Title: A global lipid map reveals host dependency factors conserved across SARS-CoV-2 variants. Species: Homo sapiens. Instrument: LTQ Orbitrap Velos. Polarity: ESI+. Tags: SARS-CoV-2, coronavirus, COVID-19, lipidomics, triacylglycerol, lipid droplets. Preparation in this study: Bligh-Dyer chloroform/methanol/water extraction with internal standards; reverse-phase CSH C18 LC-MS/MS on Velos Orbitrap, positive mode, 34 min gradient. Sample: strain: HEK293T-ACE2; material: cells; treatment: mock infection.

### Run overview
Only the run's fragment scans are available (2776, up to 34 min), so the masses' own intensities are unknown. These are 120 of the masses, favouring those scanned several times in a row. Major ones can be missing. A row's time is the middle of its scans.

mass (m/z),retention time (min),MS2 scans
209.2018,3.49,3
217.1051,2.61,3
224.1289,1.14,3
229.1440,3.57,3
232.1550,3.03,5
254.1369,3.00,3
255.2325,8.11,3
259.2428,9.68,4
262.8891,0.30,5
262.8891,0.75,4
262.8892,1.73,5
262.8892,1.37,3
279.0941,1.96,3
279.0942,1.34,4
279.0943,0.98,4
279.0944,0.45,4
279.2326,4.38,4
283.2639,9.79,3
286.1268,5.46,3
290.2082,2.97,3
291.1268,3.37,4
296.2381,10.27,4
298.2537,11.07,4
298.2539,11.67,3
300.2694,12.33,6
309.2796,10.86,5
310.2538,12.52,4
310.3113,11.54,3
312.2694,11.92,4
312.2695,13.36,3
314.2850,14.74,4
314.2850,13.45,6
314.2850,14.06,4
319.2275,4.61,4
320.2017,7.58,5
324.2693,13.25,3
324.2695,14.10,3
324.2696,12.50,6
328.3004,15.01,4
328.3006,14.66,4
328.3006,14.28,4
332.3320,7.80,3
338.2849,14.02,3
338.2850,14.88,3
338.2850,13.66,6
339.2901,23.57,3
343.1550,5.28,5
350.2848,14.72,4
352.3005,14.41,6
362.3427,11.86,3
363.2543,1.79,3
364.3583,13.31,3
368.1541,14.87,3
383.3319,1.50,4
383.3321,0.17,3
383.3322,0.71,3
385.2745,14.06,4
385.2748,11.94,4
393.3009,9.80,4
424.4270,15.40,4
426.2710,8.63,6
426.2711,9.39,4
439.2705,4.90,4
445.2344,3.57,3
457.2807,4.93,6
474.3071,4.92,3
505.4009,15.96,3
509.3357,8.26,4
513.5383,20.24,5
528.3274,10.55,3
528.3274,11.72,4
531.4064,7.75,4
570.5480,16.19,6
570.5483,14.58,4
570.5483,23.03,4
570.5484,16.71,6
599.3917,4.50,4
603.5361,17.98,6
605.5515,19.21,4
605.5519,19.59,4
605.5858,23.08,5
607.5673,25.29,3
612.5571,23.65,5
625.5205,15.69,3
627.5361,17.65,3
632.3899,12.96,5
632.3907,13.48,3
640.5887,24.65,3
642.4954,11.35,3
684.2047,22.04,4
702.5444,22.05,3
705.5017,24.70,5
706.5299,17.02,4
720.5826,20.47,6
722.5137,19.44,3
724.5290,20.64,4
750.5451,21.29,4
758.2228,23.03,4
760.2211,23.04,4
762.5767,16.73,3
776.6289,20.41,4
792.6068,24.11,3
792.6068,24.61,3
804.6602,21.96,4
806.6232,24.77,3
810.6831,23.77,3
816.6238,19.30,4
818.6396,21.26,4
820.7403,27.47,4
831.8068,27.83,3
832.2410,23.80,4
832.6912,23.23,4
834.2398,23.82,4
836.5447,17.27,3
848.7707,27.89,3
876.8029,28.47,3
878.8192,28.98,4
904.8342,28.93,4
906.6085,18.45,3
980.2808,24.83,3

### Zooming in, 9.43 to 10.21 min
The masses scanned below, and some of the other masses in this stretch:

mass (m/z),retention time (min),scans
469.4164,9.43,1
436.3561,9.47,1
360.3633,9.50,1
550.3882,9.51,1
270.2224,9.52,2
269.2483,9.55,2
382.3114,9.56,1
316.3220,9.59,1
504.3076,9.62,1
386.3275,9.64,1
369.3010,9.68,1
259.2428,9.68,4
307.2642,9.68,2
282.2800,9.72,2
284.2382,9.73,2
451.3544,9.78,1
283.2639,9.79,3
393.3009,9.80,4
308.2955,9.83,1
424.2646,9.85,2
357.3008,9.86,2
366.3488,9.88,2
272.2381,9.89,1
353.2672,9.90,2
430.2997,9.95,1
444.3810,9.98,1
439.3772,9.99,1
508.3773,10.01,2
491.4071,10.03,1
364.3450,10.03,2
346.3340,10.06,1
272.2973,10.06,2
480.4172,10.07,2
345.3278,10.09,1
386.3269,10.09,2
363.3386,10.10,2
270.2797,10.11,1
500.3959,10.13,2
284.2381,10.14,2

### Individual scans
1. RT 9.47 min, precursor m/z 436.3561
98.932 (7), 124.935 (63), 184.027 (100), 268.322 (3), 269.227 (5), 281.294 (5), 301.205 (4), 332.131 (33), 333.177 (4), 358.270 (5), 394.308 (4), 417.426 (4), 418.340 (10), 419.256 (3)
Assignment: Tentative composition C23H51NO4P+. This scan alone may not settle the call.

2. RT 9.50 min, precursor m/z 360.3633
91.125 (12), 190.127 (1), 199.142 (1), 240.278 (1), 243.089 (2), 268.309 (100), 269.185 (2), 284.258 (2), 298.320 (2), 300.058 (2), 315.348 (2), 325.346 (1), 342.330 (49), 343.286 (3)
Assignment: Tentative composition C25H46N+. Some main peaks are unassigned, so the spectrum may be mixed.

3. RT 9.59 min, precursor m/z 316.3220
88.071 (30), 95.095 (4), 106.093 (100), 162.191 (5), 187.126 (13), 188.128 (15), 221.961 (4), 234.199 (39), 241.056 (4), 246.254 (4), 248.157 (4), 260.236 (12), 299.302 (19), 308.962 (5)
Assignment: Tentative composition C19H42NO2+. Some main peaks are unassigned, so the spectrum may be mixed.

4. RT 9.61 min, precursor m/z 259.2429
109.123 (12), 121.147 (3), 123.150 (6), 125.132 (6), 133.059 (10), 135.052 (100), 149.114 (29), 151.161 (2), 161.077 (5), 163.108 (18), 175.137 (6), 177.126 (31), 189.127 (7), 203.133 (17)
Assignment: The ion is C19H31+. This scan alone may not settle the call. Some main peaks are unassigned, so the spectrum may be mixed.

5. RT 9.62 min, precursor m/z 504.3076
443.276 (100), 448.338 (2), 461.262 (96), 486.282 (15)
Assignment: Tentative composition C23H48NNaO7P+. This scan alone may not settle the call.

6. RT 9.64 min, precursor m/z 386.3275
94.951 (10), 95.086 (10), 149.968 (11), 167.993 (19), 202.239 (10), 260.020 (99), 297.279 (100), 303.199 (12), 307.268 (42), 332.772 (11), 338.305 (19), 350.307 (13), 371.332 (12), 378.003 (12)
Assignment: Tentative composition C22H44NO4+. This scan alone may not settle the call.

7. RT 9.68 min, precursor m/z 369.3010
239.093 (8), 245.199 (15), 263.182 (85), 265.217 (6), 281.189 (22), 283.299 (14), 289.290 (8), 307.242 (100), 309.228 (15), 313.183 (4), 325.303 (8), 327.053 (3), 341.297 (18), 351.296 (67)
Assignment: Tentative composition C22H41O4+. This scan alone may not settle the call. Some main peaks are unassigned, so the spectrum may be mixed.

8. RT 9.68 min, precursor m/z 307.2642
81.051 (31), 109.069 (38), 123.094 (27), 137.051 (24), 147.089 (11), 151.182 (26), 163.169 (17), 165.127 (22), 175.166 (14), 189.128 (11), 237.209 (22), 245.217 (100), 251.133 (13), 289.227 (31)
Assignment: The ion is C20H35O2+. This scan alone may not settle the call. Some main peaks are unassigned, so the spectrum may be mixed.

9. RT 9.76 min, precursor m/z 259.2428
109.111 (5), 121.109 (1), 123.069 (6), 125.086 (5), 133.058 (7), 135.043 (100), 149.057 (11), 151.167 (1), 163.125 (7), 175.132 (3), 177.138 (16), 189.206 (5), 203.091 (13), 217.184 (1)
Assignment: The ion is C19H31+. This scan alone may not settle the call. Some main peaks are unassigned, so the spectrum may be mixed.

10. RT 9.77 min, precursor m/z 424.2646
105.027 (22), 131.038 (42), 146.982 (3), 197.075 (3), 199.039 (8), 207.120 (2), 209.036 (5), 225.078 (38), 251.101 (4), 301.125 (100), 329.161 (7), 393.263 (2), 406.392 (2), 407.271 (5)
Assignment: The ion is C30H34NO+. This scan alone may not settle the call. Some main peaks are unassigned, so the spectrum may be mixed.

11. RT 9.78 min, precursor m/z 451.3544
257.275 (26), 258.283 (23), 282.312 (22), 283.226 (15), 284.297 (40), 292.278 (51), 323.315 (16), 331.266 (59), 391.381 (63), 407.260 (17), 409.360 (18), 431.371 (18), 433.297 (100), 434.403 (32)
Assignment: Tentative composition C26H47N2O4+. This scan alone may not settle the call. Some main peaks are unassigned, so the spectrum may be mixed.

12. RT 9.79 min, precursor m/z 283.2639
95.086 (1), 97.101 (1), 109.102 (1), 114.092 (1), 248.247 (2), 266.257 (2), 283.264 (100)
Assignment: Tentative composition C18H35O2+. This ion alone may not settle the call.

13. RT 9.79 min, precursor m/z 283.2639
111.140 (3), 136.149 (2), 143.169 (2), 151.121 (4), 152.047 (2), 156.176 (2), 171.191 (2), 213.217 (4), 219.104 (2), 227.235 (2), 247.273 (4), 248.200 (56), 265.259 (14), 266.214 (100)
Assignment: Tentative composition C18H35O2+. Some main peaks are unassigned, so the spectrum may be mixed.

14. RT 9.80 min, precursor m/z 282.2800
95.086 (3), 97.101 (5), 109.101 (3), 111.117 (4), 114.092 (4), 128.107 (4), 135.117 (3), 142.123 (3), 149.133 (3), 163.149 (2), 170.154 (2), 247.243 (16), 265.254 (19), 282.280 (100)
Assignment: A weak lead: FA 18:1 amide, C18H35NO, [M+H]+.
Assigned peaks: 282.280 precursor; 265.254 C18H33O+ loss of NH3; 247.243 C18H31+ loss of H2O + NH3; 170.154 C10H20NO+; 149.133 C11H17+; 142.123 C8H16NO+; 135.117 C10H15+; 128.107 C7H14NO+; 114.092 C6H12NO+; 111.117 C8H15+; 109.101 C8H13+; 97.101 C7H13+; 95.086 C7H11+

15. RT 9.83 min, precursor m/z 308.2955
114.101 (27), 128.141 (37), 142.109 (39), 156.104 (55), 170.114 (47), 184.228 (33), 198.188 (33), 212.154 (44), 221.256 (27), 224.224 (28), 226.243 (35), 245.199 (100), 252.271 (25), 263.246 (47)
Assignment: Tentative composition C20H38NO+. This scan alone may not settle the call. Some main peaks are unassigned, so the spectrum may be mixed.

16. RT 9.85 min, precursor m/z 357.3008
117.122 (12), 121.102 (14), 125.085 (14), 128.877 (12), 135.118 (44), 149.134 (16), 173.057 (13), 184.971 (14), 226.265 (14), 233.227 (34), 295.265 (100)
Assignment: Tentative composition C21H41O4+. This scan alone may not settle the call.
Assigned peaks: 295.265 C19H35O2+ loss of C2H6O2; 149.134 C11H17+; 135.118 C10H15+; 121.102 C9H13+

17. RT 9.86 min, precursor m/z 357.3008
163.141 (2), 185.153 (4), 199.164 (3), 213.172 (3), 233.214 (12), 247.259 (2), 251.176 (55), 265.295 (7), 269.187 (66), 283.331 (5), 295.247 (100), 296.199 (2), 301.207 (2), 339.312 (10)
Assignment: The ion is C21H41O4+. This scan alone may not settle the call. Some main peaks are unassigned, so the spectrum may be mixed.

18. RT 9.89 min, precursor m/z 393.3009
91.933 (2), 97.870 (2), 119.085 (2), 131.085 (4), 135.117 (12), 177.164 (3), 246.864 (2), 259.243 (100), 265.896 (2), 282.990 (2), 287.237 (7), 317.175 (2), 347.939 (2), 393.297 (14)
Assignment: C24H41O4+; most likely C24H40O4 as [M+H]+. No structure assigned. Likely class: Prenol lipids.
Assigned peaks: 393.297 precursor; 259.243 C19H31+; 135.117 C10H15+

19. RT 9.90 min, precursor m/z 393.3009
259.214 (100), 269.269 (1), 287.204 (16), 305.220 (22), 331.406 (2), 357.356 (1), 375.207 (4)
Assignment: The ion is C24H41O4+. This scan alone may not settle the call. Some main peaks are unassigned, so the spectrum may be mixed.

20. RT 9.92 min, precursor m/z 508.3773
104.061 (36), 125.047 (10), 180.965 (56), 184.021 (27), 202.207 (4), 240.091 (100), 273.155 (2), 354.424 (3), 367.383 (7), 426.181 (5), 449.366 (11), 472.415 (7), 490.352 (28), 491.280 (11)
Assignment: Tentative composition C26H55NO6P+.

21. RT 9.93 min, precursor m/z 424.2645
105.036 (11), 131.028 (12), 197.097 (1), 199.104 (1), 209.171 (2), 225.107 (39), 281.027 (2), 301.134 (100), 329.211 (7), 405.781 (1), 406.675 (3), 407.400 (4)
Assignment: The ion is C30H34NO+. This scan alone may not settle the call. Some main peaks are unassigned, so the spectrum may be mixed.

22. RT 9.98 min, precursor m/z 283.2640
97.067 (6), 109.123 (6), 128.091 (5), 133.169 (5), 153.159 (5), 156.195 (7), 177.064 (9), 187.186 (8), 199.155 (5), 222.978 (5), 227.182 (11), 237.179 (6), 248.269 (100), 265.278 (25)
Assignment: Tentative composition C18H35O2+. This scan alone may not settle the call. Some main peaks are unassigned, so the spectrum may be mixed.

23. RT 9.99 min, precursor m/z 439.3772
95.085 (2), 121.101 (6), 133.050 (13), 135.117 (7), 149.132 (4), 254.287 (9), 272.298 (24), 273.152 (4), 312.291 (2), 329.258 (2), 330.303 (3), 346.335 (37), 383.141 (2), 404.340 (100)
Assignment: Neutral losses: H2O + NH3 to 404.340. Small ions: 135.117 C10H15+, 133.050 C5H9O4+, 121.101 C9H13+.

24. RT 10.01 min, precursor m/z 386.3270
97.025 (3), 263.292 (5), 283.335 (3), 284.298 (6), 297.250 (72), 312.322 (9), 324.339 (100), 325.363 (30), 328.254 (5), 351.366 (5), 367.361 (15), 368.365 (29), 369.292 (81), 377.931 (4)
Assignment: Tentative composition C22H44NO4+. Some main peaks are unassigned, so the spectrum may be mixed.

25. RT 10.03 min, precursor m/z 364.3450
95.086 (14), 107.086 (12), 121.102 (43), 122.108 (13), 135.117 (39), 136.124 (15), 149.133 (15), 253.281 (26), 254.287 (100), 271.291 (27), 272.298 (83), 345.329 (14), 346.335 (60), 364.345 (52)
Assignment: Neutral losses: H2O to 346.335. Small ions: 149.133 C11H17+, 135.117 C10H15+, 121.102 C9H13+, 107.086 C8H11+, 95.086 C7H11+.

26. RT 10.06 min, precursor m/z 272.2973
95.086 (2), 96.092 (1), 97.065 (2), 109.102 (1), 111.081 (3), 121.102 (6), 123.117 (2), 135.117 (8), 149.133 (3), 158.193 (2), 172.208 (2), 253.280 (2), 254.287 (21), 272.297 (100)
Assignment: Neutral losses: H2O to 254.287.

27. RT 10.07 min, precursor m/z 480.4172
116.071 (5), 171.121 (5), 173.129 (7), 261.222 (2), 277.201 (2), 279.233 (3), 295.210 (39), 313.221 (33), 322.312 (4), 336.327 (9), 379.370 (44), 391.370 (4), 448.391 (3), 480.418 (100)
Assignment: Small ions: 173.129 C8H17N2O2+, 116.071 C5H10NO2+.

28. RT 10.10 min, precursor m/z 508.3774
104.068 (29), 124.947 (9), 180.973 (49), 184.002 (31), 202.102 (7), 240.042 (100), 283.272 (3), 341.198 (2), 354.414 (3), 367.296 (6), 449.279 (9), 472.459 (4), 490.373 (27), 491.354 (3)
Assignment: Tentative composition C26H55NO6P+.

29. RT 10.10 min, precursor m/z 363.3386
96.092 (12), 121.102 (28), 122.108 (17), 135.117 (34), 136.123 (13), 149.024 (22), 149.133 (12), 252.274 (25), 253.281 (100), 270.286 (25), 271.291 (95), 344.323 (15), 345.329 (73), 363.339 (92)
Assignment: Neutral losses: H2O to 345.329. Small ions: 149.133 C11H17+, 135.117 C10H15+, 121.102 C9H13+.

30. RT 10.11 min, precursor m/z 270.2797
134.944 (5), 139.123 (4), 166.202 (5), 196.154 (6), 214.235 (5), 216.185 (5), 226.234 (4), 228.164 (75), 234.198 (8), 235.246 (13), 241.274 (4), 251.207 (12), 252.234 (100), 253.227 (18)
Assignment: Tentative composition C17H36NO+. Some main peaks are unassigned, so the spectrum may be mixed.

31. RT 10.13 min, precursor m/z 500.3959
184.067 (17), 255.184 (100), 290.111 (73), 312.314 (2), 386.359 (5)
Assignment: Tentative composition C28H54NO6+. This scan alone may not settle the call.

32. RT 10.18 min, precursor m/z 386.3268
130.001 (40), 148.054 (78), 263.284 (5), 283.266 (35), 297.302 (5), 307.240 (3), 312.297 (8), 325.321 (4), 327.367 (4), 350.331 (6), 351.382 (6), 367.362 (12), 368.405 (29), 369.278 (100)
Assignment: The ion is C22H44NO4+. This scan alone may not settle the call. Some main peaks are unassigned, so the spectrum may be mixed.

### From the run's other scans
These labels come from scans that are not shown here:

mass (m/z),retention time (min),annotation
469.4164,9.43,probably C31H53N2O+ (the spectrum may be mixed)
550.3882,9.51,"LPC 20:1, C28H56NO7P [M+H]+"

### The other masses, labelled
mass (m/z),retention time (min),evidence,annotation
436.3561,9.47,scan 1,tentatively C23H51NO4P+
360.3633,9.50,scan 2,tentatively C25H46N+ (the spectrum may be mixed)
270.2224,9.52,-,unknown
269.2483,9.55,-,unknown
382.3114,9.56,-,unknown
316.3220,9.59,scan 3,tentatively C19H42NO2+ (the spectrum may be mixed)
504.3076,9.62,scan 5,tentatively C23H48NNaO7P+
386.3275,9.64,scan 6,tentatively C22H44NO4+
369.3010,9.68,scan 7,tentatively C22H41O4+ (the spectrum may be mixed)
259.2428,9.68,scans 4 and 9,probably C19H31+ (the spectrum may be mixed)
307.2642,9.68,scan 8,probably C20H35O2+ (the spectrum may be mixed)
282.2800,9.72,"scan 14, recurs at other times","tentatively FA 18:1 amide, C18H35NO [M+H]+, usually a lab contaminant (perhaps background, or a peak's tail)"
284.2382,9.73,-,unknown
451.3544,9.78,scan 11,tentatively C26H47N2O4+ (the spectrum may be mixed)
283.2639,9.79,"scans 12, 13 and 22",tentatively C18H35O2+
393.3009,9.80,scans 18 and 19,probably C24H40O4 [M+H]+
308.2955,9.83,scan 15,tentatively C20H38NO+ (the spectrum may be mixed)
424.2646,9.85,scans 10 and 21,probably C30H34NO+ (the spectrum may be mixed)
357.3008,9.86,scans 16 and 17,tentatively C21H41O4+
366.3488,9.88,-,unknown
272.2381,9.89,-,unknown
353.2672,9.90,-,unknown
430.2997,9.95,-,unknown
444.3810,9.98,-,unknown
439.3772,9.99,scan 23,unknown
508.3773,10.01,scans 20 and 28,tentatively C26H55NO6P+
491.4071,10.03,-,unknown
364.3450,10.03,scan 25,unknown
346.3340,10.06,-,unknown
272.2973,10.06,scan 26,unknown
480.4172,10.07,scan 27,unknown
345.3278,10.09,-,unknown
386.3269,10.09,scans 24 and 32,tentatively C22H44NO4+ (the spectrum may be mixed)
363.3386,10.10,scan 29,unknown
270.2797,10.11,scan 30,tentatively C17H36NO+ (the spectrum may be mixed)
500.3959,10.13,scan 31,tentatively C28H54NO6+
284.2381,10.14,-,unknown